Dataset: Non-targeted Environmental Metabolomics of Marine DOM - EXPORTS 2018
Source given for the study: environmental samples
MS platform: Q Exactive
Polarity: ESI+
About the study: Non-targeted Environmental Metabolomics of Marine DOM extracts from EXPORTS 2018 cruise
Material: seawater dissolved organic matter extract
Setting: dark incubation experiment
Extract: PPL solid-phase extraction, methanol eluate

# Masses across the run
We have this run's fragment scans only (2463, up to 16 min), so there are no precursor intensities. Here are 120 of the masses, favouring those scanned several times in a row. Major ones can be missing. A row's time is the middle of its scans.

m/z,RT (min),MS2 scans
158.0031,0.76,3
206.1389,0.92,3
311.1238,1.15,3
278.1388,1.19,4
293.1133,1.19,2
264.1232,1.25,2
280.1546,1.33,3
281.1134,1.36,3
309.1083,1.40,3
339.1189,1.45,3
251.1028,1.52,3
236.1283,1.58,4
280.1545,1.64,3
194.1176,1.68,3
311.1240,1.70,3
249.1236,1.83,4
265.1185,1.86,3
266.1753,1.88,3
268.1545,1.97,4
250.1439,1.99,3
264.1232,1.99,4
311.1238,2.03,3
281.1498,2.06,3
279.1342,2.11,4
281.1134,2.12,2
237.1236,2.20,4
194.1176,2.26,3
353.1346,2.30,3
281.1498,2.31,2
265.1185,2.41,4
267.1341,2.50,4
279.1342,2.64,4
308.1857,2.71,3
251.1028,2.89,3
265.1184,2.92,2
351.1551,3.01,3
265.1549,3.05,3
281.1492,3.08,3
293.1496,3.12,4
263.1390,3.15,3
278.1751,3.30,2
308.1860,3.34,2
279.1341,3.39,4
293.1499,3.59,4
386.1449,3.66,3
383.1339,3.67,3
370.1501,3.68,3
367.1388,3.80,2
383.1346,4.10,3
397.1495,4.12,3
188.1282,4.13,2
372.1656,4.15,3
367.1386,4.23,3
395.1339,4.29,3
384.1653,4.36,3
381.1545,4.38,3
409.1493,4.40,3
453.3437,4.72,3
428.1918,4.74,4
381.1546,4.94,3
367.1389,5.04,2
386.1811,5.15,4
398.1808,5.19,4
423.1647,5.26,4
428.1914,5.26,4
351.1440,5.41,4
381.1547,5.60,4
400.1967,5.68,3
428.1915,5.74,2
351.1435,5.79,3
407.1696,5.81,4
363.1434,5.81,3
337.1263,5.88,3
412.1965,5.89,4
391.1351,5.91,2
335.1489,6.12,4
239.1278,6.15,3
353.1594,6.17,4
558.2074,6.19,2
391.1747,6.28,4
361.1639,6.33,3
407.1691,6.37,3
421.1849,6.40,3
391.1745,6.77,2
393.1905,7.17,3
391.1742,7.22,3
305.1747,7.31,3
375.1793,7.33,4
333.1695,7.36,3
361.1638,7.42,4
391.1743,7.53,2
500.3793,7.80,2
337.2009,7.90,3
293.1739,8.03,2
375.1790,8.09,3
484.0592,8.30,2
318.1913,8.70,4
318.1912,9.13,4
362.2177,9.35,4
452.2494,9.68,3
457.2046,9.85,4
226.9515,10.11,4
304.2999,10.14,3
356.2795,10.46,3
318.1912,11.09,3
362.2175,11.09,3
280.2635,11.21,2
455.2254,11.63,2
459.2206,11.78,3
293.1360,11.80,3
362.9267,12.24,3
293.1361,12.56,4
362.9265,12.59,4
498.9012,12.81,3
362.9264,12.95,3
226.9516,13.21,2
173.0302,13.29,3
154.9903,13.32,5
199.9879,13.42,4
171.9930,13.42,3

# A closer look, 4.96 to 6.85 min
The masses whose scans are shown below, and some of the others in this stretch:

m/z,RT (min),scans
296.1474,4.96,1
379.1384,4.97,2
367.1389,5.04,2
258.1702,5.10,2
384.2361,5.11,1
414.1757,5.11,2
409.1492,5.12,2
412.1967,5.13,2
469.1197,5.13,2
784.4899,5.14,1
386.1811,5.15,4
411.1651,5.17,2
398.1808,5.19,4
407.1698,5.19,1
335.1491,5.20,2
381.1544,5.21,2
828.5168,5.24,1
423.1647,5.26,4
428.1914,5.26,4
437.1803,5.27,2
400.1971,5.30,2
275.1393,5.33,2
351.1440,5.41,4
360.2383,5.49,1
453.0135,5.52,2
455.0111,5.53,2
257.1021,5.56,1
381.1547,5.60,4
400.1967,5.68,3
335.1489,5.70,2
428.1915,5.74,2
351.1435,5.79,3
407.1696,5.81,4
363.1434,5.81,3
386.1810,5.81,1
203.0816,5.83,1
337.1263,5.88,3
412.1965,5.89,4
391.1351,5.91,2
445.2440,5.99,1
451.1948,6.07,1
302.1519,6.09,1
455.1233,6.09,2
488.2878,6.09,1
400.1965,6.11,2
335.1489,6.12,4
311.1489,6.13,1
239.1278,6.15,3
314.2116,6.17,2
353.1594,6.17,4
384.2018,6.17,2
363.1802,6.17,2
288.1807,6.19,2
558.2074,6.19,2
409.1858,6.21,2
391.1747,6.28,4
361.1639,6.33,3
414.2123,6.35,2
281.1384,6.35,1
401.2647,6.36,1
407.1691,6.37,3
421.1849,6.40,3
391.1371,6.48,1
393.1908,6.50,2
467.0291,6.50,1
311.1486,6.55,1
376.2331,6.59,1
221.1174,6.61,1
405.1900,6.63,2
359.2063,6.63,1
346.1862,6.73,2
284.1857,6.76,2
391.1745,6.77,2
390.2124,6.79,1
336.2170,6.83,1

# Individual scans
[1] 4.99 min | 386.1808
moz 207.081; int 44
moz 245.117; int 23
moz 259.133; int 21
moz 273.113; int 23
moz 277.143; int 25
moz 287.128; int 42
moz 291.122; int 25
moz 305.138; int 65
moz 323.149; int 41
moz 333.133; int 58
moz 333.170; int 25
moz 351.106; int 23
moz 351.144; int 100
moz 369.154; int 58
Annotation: Likely formula C18H24O8 ([M+NH4]+, ion C18H28NO8+). (p = 0.97).
Fragment ions: 207.081 = C15H11O+; 245.117 = C15H17O3+; 259.133 = C16H19O3+; 273.113 = C16H17O4+; 277.143 = C16H21O4+; 287.128 = C17H19O4+; 291.122 = C16H19O5+; 305.138 = C17H21O5+; 323.149 = C17H23O6+ (loss of CH5NO2); 333.133 = C18H21O6+ (loss of 2 H2O + NH3); 351.144 = C18H23O7+ (loss of H2O + NH3); 369.154 = C18H25O8+ (loss of NH3)

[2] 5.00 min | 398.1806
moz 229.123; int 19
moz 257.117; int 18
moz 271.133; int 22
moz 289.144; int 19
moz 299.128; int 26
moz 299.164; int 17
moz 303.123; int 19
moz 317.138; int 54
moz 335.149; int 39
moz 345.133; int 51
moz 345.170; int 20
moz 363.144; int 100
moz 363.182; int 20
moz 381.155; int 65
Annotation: Likely formula C19H24O8 ([M+NH4]+, ion C19H28NO8+). (p = 0.97).
Fragment ions: 229.123 = C15H17O2+; 257.117 = C16H17O3+; 271.133 = C17H19O3+; 289.144 = C17H21O4+; 299.128 = C18H19O4+; 303.123 = C17H19O5+; 317.138 = C18H21O5+; 335.149 = C18H23O6+ (loss of CH5NO2); 345.133 = C19H21O6+ (loss of 2 H2O + NH3); 363.144 = C19H23O7+ (loss of H2O + NH3); 381.155 = C19H25O8+ (loss of NH3)

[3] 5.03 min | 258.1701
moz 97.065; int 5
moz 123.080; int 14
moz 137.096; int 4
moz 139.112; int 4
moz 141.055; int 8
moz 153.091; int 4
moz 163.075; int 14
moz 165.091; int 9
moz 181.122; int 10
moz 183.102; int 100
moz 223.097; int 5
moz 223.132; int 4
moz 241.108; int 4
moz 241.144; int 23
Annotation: Composition C13H24NO4+; not identified further. (p = 1.00).
Fragment ions: 97.065 = C6H9O+; 137.096 = C9H13O+; 139.112 = C9H15O+; 141.055 = C7H9O3+; 163.075 = C10H11O2+; 165.091 = C10H13O2+; 181.122 = C11H17O2+ (loss of C2H7NO2); 183.102 = C10H15O3+ (loss of C3H9NO); 241.144 = C13H21O4+ (loss of NH3)

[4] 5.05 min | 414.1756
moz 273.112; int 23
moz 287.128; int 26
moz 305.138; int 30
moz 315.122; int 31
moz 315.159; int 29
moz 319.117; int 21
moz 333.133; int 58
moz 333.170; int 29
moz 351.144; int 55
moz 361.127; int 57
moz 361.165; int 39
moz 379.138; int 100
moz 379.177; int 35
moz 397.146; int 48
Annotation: Likely formula C19H24O9 ([M+NH4]+, ion C19H28NO9+). (p = 0.97).
Fragment ions: 273.112 = C16H17O4+; 287.128 = C17H19O4+; 305.138 = C17H21O5+; 315.122 = C18H19O5+; 319.117 = C17H19O6+; 333.133 = C18H21O6+; 351.144 = C18H23O7+ (loss of CH5NO2); 361.127 = C19H21O7+ (loss of 2 H2O + NH3); 379.138 = C19H23O8+ (loss of H2O + NH3)

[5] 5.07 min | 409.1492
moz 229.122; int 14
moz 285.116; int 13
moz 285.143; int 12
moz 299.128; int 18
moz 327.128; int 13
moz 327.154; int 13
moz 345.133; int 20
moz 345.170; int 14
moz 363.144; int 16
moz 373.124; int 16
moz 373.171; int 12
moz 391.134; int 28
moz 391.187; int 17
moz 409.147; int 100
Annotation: Likely formula C20H24O9 ([M+H]+, ion C20H25O9+). (p = 0.77).
Fragment ions: 229.122 = C15H17O2+; 299.128 = C18H19O4+; 345.133 = C19H21O6+ (loss of CH2O2 + H2O); 363.144 = C19H23O7+ (loss of CH2O2); 409.147 = precursor

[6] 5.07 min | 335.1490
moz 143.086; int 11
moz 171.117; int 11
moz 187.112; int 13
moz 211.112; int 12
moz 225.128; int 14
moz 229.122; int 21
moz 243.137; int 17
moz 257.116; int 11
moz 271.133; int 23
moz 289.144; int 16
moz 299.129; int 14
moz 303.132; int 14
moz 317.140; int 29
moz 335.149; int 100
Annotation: Likely formula C18H22O6 ([M+H]+, ion C18H23O6+). (p = 0.86).
Fragment ions: 143.086 = C11H11+; 171.117 = C13H15+; 187.112 = C13H15O+; 211.112 = C15H15O+; 225.128 = C16H17O+; 229.122 = C15H17O2+; 243.137 = C16H19O2+ (loss of C2H4O4); 271.133 = C17H19O3+ (loss of CH2O2 + H2O); 289.144 = C17H21O4+ (loss of CH2O2); 299.129 = C18H19O4+ (loss of 2 H2O); 335.149 = precursor

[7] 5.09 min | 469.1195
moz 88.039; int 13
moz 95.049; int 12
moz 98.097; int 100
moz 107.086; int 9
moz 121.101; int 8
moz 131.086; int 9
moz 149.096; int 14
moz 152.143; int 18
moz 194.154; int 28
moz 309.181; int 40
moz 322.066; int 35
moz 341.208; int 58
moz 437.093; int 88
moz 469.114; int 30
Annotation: Losses from the precursor: CH4O to 437.093. Fragments with one fitting formula: 152.143 C10H18N+, 149.096 C10H13O+, 131.086 C10H11+, 121.101 C9H13+, 107.086 C8H11+, 98.097 C6H12N+, 95.049 C6H7O+, 88.039 C3H6NO2+.

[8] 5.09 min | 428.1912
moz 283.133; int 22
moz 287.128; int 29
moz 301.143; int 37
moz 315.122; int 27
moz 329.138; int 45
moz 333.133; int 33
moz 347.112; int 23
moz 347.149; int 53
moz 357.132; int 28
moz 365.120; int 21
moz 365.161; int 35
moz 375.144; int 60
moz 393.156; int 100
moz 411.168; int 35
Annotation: Likely formula C20H26O9 ([M+NH4]+, ion C20H30NO9+). (p = 0.97).
Fragment ions: 283.133 = C18H19O3+; 287.128 = C17H19O4+; 301.143 = C18H21O4+; 315.122 = C18H19O5+; 329.138 = C19H21O5+; 333.133 = C18H21O6+; 347.112 = C18H19O7+; 347.149 = C19H23O6+; 365.161 = C19H25O7+ (loss of CH5NO2); 375.144 = C20H23O7+ (loss of 2 H2O + NH3)

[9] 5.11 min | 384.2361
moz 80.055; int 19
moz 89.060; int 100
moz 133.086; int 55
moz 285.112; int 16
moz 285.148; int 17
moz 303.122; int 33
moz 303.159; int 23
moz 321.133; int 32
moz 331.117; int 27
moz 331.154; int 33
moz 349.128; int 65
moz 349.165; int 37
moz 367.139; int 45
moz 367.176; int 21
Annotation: Fragments with one fitting formula: 133.086 C6H13O3+, 89.060 C4H9O2+. Often a marker: 133.086 (polyethylene glycol unit), 89.060 (polyethylene glycol unit); isomers are possible.

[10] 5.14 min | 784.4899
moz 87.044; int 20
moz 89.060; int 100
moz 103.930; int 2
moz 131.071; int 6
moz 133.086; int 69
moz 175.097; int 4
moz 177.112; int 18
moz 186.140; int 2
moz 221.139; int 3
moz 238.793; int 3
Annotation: Likely HO-PEG17-OH, OCCOCCOCCOCCOCCOCCOCCOCCOCCOCCOCCOCCOCCOCCOCCOCCOCCO (C34H70O18, [M+NH4]+). (p = 0.87).
Candidates for C34H70O18 [M+NH4]+, with the chance of each: HO-PEG17-OH, OCCOCCOCCOCCOCCOCCOCCOCCOCCOCCOCCOCCOCCOCCOCCOCCOCCO, p=87%; other, p=13%
Fragment ions: 87.044 = C4H7O2+; 89.060 = C4H9O2+; 131.071 = C6H11O3+; 133.086 = C6H13O3+; 177.112 = C8H17O4+

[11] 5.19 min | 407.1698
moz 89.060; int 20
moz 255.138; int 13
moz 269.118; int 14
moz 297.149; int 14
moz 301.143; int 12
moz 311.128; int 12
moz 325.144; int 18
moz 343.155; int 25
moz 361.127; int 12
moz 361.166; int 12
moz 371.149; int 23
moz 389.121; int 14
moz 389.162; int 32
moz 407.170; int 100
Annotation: Likely formula C21H26O8 ([M+H]+, ion C21H27O8+). (p = 0.91).
Candidates for C21H26O8 [M+H]+, with the chance of each: CC1=CC(=O)C(O)C2(C)C1CC1OC(=O)CC3(O)C4(C)OCC13C2C(=CO)C4O, p=6%; C=C1C(O)C2(O)OCC34C(CC5C(C)=CC(=O)C(O)C5(C)C23)OC(=O)C(OC)C14, p=4%; Ailantinol A, COC(=O)C(C)C1CC(=O)OC2CC3C(C)=CC(=O)C(O)C3(C)C3C(=O)OCC213, p=4%; other, p=86%
Fragment ions: 89.060 = C4H9O2+; 255.138 = C17H19O2+; 269.118 = C17H17O3+; 297.149 = C19H21O3+; 301.143 = C18H21O4+; 311.128 = C19H19O4+; 325.144 = C20H21O4+; 343.155 = C20H23O5+ (loss of CH2O2 + H2O); 361.166 = C20H25O6+ (loss of CH2O2); 371.149 = C21H23O6+ (loss of 2 H2O); 407.170 = precursor

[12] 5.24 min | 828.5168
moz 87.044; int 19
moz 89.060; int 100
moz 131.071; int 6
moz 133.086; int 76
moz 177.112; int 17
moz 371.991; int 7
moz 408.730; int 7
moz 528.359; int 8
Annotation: Tentatively OCCOCCOCCOCCOCCOCCOCCOCCOCCOCCOCCOCCOCCOCCOCCOCCOCCOCCO (C36H74O19, [M+NH4]+). (p = 0.69).
Candidates for C36H74O19 [M+NH4]+, with the chance of each: OCCOCCOCCOCCOCCOCCOCCOCCOCCOCCOCCOCCOCCOCCOCCOCCOCCOCCO, p=69%; other, p=31%
Fragment ions: 87.044 = C4H7O2+; 89.060 = C4H9O2+; 131.071 = C6H11O3+; 133.086 = C6H13O3+; 177.112 = C8H17O4+

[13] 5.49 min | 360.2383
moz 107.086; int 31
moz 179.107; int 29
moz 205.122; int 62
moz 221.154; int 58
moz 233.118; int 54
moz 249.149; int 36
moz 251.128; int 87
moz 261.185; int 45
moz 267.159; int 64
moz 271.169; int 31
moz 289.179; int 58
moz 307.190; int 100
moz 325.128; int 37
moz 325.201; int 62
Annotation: Likely formula C18H30O6 ([M+NH4]+, ion C18H34NO6+). (p = 0.99).
Fragment ions: 107.086 = C8H11+; 179.107 = C11H15O2+; 249.149 = C15H21O3+; 261.185 = C17H25O2+; 267.159 = C15H23O4+; 271.169 = C18H23O2+; 289.179 = C18H25O3+; 307.190 = C18H27O4+ (loss of 2 H2O + NH3); 325.201 = C18H29O5+ (loss of H2O + NH3)

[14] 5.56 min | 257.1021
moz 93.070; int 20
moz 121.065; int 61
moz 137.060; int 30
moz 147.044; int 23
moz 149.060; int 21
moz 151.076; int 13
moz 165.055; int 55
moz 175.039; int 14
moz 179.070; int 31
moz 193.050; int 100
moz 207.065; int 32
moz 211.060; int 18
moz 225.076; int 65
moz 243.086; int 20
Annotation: Likely formula C12H16O6 ([M+H]+, ion C12H17O6+). (p = 0.99).
Fragment ions: 93.070 = C7H9+; 121.065 = C8H9O+; 137.060 = C8H9O2+; 147.044 = C9H7O2+; 149.060 = C9H9O2+; 151.076 = C9H11O2+; 165.055 = C9H9O3+ (loss of C3H8O3); 175.039 = C10H7O3+; 179.070 = C10H11O3+ (loss of C2H6O3); 193.050 = C10H9O4+; 207.065 = C11H11O4+; 211.060 = C10H11O5+ (loss of C2H6O); 225.076 = C11H13O5+ (loss of CH4O); 243.086 = C11H15O6+ (loss of CH2)

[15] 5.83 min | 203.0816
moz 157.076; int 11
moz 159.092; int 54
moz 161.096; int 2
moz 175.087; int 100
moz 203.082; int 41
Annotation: Likely formula C11H10N2O2 ([M+H]+, ion C11H11N2O2+). (p = 0.97).
Candidates for C11H10N2O2 [M+H]+, with the chance of each: 6,7-dimethylquinoxaline-2-carboxylic acid, Cc1cc2ncc(C(=O)O)nc2cc1C, p=29%; other, p=71%
Fragment ions: 157.076 = C10H9N2+ (loss of CH2O2); 159.092 = C10H11N2+ (loss of CO2); 175.087 = C10H11N2O+ (loss of CO); 203.082 = precursor

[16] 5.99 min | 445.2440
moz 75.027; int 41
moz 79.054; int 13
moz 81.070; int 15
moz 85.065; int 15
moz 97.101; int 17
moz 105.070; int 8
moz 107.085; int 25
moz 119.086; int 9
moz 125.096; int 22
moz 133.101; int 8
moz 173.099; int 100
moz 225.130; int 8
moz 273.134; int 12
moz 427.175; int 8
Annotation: Candidate ion formulas, none certain: C23H41O4S2+ 0.83. If C23H41O4S2+: peaks explained: 273.134 C14H25OS2+, 225.130 C13H21OS+, 173.099 C9H17OS+, 133.101 C10H13+, 125.096 C8H13O+, 119.086 C9H11+, 107.085 C8H11+, 105.070 C8H9+, 97.101 C7H13+, 85.065 C5H9O+, 81.070 C6H9+, 79.054 C6H7+, 75.027 C3H7S+.

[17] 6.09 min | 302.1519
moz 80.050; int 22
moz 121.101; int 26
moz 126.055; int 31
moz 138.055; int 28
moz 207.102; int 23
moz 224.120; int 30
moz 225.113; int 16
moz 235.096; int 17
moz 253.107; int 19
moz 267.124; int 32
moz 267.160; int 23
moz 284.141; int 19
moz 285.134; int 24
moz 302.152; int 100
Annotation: Losses from the precursor: H2O to 284.141. Fragments with one fitting formula: 138.055 C7H8NO2+, 126.055 C6H8NO2+, 121.101 C9H13+, 80.050 C5H6N+.

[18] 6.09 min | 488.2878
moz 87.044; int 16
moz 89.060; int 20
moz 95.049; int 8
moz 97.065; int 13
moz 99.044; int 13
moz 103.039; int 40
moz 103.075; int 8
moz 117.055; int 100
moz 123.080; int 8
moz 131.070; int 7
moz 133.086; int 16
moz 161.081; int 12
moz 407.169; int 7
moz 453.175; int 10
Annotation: Fragments with one fitting formula: 133.086 C6H13O3+, 131.070 C6H11O3+, 117.055 C5H9O3+, 103.075 C5H11O2+, 103.039 C4H7O3+, 99.044 C5H7O2+, 97.065 C6H9O+, 95.049 C6H7O+, 89.060 C4H9O2+, 87.044 C4H7O2+. Often a marker: 133.086 (polyethylene glycol unit), 89.060 (polyethylene glycol unit); isomers are possible.

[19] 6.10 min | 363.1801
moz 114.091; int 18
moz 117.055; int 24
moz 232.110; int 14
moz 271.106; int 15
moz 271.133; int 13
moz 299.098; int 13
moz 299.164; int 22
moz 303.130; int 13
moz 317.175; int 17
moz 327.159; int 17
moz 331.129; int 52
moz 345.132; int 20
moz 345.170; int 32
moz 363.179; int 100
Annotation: Likely formula C20H26O6 ([M+H]+, ion C20H27O6+). (p = 0.85).
Fragment ions: 117.055 = C5H9O3+; 232.110 = C14H16O3+•; 271.133 = C17H19O3+ (loss of C3H8O3); 299.164 = C19H23O3+ (loss of CH2O2 + H2O); 317.175 = C19H25O4+ (loss of CH2O2); 327.159 = C20H23O4+ (loss of 2 H2O); 345.170 = C20H25O5+ (loss of H2O); 363.179 = precursor

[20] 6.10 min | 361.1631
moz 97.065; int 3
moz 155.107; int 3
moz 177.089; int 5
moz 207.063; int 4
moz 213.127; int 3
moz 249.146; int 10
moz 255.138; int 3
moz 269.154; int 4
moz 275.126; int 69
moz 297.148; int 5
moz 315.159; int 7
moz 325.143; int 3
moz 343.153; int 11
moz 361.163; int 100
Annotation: Composition C20H25O6+; not identified further. May be an in-source fragment.

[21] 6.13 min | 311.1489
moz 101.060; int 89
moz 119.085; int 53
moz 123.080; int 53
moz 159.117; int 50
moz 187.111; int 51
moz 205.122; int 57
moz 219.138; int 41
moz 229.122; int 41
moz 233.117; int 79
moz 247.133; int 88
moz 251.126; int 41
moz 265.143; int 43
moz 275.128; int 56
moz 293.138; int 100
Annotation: Likely formula C16H22O6 ([M+H]+, ion C16H23O6+). (p = 0.92).
Fragment ions: 101.060 = C5H9O2+; 119.085 = C9H11+; 159.117 = C12H15+; 187.111 = C13H15O+; 205.122 = C13H17O2+; 219.138 = C14H19O2+ (loss of C2H4O4); 229.122 = C15H17O2+; 233.117 = C14H17O3+ (loss of C2H6O3); 247.133 = C15H19O3+ (loss of CH2O2 + H2O); 265.143 = C15H21O4+ (loss of CH2O2); 275.128 = C16H19O4+ (loss of 2 H2O); 293.138 = C16H21O5+ (loss of H2O)

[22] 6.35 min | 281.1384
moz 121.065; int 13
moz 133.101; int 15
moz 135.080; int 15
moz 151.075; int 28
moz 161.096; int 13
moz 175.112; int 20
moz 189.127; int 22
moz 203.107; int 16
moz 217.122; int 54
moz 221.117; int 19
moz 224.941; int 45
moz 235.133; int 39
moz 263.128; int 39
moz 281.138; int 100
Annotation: Composition C15H21O5+; not identified further. (p = 1.00).
Fragment ions: 121.065 = C8H9O+; 133.101 = C10H13+; 135.080 = C9H11O+; 151.075 = C9H11O2+; 161.096 = C11H13O+; 175.112 = C12H15O+; 189.127 = C13H17O+ (loss of C2H4O4); 203.107 = C13H15O2+ (loss of C2H6O3); 217.122 = C14H17O2+ (loss of CH2O2 + H2O); 221.117 = C13H17O3+ (loss of C2H4O2); 235.133 = C14H19O3+ (loss of CH2O2); 263.128 = C15H19O4+ (loss of H2O); 281.138 = precursor

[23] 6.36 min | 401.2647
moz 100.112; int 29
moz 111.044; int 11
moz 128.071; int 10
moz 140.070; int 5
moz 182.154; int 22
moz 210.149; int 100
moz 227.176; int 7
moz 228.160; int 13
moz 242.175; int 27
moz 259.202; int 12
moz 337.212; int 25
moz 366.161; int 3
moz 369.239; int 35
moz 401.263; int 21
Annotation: Likely formula C20H36N2O6 ([M+H]+, ion C20H37N2O6+). (p = 1.00).
Candidates for C20H36N2O6 [M+H]+, with the chance of each: COC(=O)CCCCC(=O)NCCCCCCNC(=O)CCCCC(=O)OC, p=24%; O=C(O)CCCCCC(=O)NCCCCCCNC(=O)CCCCCC(=O)O, p=3%; other, p=73%
Fragment ions: 100.112 = C6H14N+; 111.044 = C6H7O2+; 128.071 = C6H10NO2+; 140.070 = C7H10NO2+; 182.154 = C11H20NO+; 210.149 = C12H20NO2+; 227.176 = C12H23N2O2+; 228.160 = C12H22NO3+; 242.175 = C13H24NO3+; 259.202 = C13H27N2O3+; 337.212 = C18H29N2O4+; 369.239 = C19H33N2O5+ (loss of CH4O); 401.263 = precursor

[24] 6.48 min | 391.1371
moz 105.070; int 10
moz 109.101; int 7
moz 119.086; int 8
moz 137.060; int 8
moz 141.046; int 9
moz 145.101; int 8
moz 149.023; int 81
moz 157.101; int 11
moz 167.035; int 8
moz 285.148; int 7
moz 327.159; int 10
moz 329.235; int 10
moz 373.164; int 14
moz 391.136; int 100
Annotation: Fragments with one fitting formula: 157.101 C12H13+, 145.101 C11H13+, 137.060 C8H9O2+, 119.086 C9H11+, 109.101 C8H13+, 105.070 C8H9+.

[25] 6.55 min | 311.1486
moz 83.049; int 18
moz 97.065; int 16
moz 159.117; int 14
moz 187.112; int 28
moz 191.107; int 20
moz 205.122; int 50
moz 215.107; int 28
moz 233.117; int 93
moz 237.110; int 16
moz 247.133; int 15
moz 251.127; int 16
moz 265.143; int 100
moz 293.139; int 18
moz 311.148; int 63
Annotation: Likely formula C16H22O6 ([M+H]+, ion C16H23O6+). (p = 0.97).
Fragment ions: 83.049 = C5H7O+; 97.065 = C6H9O+; 159.117 = C12H15+; 187.112 = C13H15O+; 191.107 = C12H15O2+; 205.122 = C13H17O2+; 215.107 = C14H15O2+; 233.117 = C14H17O3+ (loss of C2H6O3); 247.133 = C15H19O3+ (loss of CH2O2 + H2O); 251.127 = C14H19O4+ (loss of C2H4O2); 265.143 = C15H21O4+ (loss of CH2O2); 293.139 = C16H21O5+ (loss of H2O); 311.148 = precursor

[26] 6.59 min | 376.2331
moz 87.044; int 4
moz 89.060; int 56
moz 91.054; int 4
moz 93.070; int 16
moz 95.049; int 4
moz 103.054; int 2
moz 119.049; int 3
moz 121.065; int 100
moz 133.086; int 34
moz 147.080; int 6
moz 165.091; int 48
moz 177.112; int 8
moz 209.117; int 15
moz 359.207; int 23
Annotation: Likely OCCOCCOCCOCCOCCOCCOc1ccccc1 (C18H30O7, [M+NH4]+). (p = 0.78). Likely class: Phenol ethers.
Candidates for C18H30O7 [M+NH4]+, with the chance of each: OCCOCCOCCOCCOCCOCCOc1ccccc1, p=78%; other, p=22%
Fragment ions: 89.060 = C4H9O2+; 91.054 = C7H7+; 93.070 = C7H9+; 121.065 = C8H9O+; 133.086 = C6H13O3+; 147.080 = C10H11O+; 165.091 = C10H13O2+; 177.112 = C8H17O4+; 359.207 = C18H31O7+ (loss of NH3)

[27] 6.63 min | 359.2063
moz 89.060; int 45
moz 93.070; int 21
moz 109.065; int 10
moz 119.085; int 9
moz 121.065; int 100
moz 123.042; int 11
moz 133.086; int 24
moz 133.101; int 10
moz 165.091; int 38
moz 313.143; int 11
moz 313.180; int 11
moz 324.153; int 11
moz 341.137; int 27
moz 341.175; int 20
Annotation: Appears at about the same time as scan 26, and the two masses fit one molecule, C18H30O7, as [M+NH4]+ there and [M+H]+ here. So this ion is probably C18H31O7+.
Candidates for C18H30O7 [M+H]+, with the chance of each: OCCOCCOCCOCCOCCOCCOc1ccccc1, p=44%; other, p=56%
Fragment ions: 89.060 = C4H9O2+; 93.070 = C7H9+; 109.065 = C7H9O+; 119.085 = C9H11+; 121.065 = C8H9O+; 133.086 = C6H13O3+; 133.101 = C10H13+; 165.091 = C10H13O2+

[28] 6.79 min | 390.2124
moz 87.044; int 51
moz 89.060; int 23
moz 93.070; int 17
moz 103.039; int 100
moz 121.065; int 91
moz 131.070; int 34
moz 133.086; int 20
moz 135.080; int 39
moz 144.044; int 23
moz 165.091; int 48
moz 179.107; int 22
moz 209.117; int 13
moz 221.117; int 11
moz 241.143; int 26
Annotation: Composition C18H32NO8+; not identified further. (p = 1.00).
Fragment ions: 87.044 = C4H7O2+; 89.060 = C4H9O2+; 93.070 = C7H9+; 103.039 = C4H7O3+; 121.065 = C8H9O+; 131.070 = C6H11O3+; 133.086 = C6H13O3+; 135.080 = C9H11O+; 165.091 = C10H13O2+; 179.107 = C11H15O2+; 209.117 = C12H17O3+; 241.143 = C13H21O4+

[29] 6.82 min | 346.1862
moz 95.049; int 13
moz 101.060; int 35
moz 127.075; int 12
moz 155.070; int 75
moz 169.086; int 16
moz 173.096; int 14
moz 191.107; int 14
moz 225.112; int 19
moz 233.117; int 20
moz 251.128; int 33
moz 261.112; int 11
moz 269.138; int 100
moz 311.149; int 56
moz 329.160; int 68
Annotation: Likely formula C16H24O7 ([M+NH4]+, ion C16H28NO7+). (p = 0.98).
Fragment ions: 95.049 = C6H7O+; 101.060 = C5H9O2+; 127.075 = C7H11O2+; 155.070 = C8H11O3+; 169.086 = C9H13O3+; 173.096 = C12H13O+; 225.112 = C12H17O4+; 233.117 = C14H17O3+; 251.128 = C14H19O4+; 261.112 = C15H17O4+; 269.138 = C14H21O5+ (loss of C2H7NO2); 311.149 = C16H23O6+ (loss of H2O + NH3); 329.160 = C16H25O7+ (loss of NH3)

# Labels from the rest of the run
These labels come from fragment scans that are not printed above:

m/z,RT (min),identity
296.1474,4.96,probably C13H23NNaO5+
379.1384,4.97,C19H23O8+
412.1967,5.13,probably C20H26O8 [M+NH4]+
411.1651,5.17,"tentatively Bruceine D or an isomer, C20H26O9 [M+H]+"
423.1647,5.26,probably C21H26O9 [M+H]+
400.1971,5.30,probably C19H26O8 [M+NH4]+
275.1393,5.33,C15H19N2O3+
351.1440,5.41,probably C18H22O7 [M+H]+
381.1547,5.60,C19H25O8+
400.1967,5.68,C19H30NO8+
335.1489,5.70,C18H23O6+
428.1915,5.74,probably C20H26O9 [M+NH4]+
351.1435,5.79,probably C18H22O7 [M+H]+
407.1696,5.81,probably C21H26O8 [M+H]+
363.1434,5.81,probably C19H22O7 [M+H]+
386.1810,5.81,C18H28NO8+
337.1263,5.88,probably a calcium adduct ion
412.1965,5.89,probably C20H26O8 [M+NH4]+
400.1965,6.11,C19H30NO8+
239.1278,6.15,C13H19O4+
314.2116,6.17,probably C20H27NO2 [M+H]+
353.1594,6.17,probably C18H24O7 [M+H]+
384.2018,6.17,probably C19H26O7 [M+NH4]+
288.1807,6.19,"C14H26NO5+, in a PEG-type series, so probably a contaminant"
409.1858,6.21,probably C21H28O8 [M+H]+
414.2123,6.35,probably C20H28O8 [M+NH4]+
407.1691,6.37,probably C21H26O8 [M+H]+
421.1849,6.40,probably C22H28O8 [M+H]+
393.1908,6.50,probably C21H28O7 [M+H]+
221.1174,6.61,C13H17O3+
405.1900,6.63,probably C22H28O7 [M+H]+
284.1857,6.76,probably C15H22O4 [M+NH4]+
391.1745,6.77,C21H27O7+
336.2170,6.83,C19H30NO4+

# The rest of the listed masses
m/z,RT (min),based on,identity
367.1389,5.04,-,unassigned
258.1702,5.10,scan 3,C13H24NO4+
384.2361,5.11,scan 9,unassigned
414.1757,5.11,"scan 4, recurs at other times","probably C19H24O9 [M+NH4]+ (perhaps background, or a peak's tail)"
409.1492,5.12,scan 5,probably C20H24O9 [M+H]+
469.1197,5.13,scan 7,unassigned
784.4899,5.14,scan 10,"likely HO-PEG17-OH, C34H70O18 [M+NH4]+, usually a lab contaminant"
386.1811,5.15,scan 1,probably C18H24O8 [M+NH4]+
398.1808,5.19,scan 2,probably C19H24O8 [M+NH4]+
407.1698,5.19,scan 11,probably C21H26O8 [M+H]+
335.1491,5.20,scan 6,probably C18H22O6 [M+H]+
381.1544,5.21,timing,probably [M+H]+ of the molecule that gives 398.1808 (C19H24O8)
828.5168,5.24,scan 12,"tentatively OCCOCCOCCOCCOCCOCCOCCOCCOCCOCCOCCOCCOCCOCCOCCOCCOCCOCCO, C36H74O19 [M+NH4]+, usually a lab contaminant"
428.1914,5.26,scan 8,probably C20H26O9 [M+NH4]+
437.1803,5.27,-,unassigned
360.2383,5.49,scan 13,probably C18H30O6 [M+NH4]+
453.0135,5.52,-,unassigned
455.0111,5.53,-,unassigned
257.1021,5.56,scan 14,probably C12H16O6 [M+H]+
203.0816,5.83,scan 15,probably C11H10N2O2 [M+H]+
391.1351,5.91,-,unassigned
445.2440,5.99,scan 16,unassigned
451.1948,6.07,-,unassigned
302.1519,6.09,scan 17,unassigned
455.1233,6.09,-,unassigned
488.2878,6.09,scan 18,unassigned
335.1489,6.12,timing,probably [M+H-H2O]+ of the molecule that gives 353.1594 (C18H24O7)
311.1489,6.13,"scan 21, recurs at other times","probably C16H22O6 [M+H]+ (perhaps background, or a peak's tail)"
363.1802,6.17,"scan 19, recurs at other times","probably C20H26O6 [M+H]+ (perhaps background, or a peak's tail)"
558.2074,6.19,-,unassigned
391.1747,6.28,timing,probably [M+H-H2O]+ of the molecule that gives 409.1858 (C21H28O8)
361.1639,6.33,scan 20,probably C20H25O6+
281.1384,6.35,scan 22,C15H21O5+
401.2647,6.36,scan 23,probably C20H36N2O6 [M+H]+
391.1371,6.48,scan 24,unassigned
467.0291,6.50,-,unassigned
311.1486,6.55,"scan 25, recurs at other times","probably C16H22O6 [M+H]+ (perhaps background, or a peak's tail)"
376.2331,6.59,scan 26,"likely OCCOCCOCCOCCOCCOCCOc1ccccc1, C18H30O7 [M+NH4]+, usually a lab contaminant"
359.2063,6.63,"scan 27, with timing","probably [M+H]+ of the molecule that gives 376.2331 (likely OCCOCCOCCOCCOCCOCCOc1ccccc1), usually a lab contaminant"
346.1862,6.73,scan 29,probably C16H24O7 [M+NH4]+
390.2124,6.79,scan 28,C18H32NO8+

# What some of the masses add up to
- At 5.19 min, 2 masses probably come from one molecule, C19H24O8: 398.1808 [M+NH4]+ and 381.1544 [M+H]+.
- At 6.17 min, 2 masses probably come from one molecule, C18H24O7: 353.1594 [M+H]+ and 335.1489 [M+H-H2O]+.
- At 6.21 min, 2 masses probably come from one molecule, C21H28O8: 409.1858 [M+H]+ and 391.1747 [M+H-H2O]+.
- At 6.59 min, 2 masses probably come from one molecule, likely OCCOCCOCCOCCOCCOCCOc1ccccc1 (C18H30O7), usually a lab contaminant: 376.2331 [M+NH4]+ and 359.2063 [M+H]+.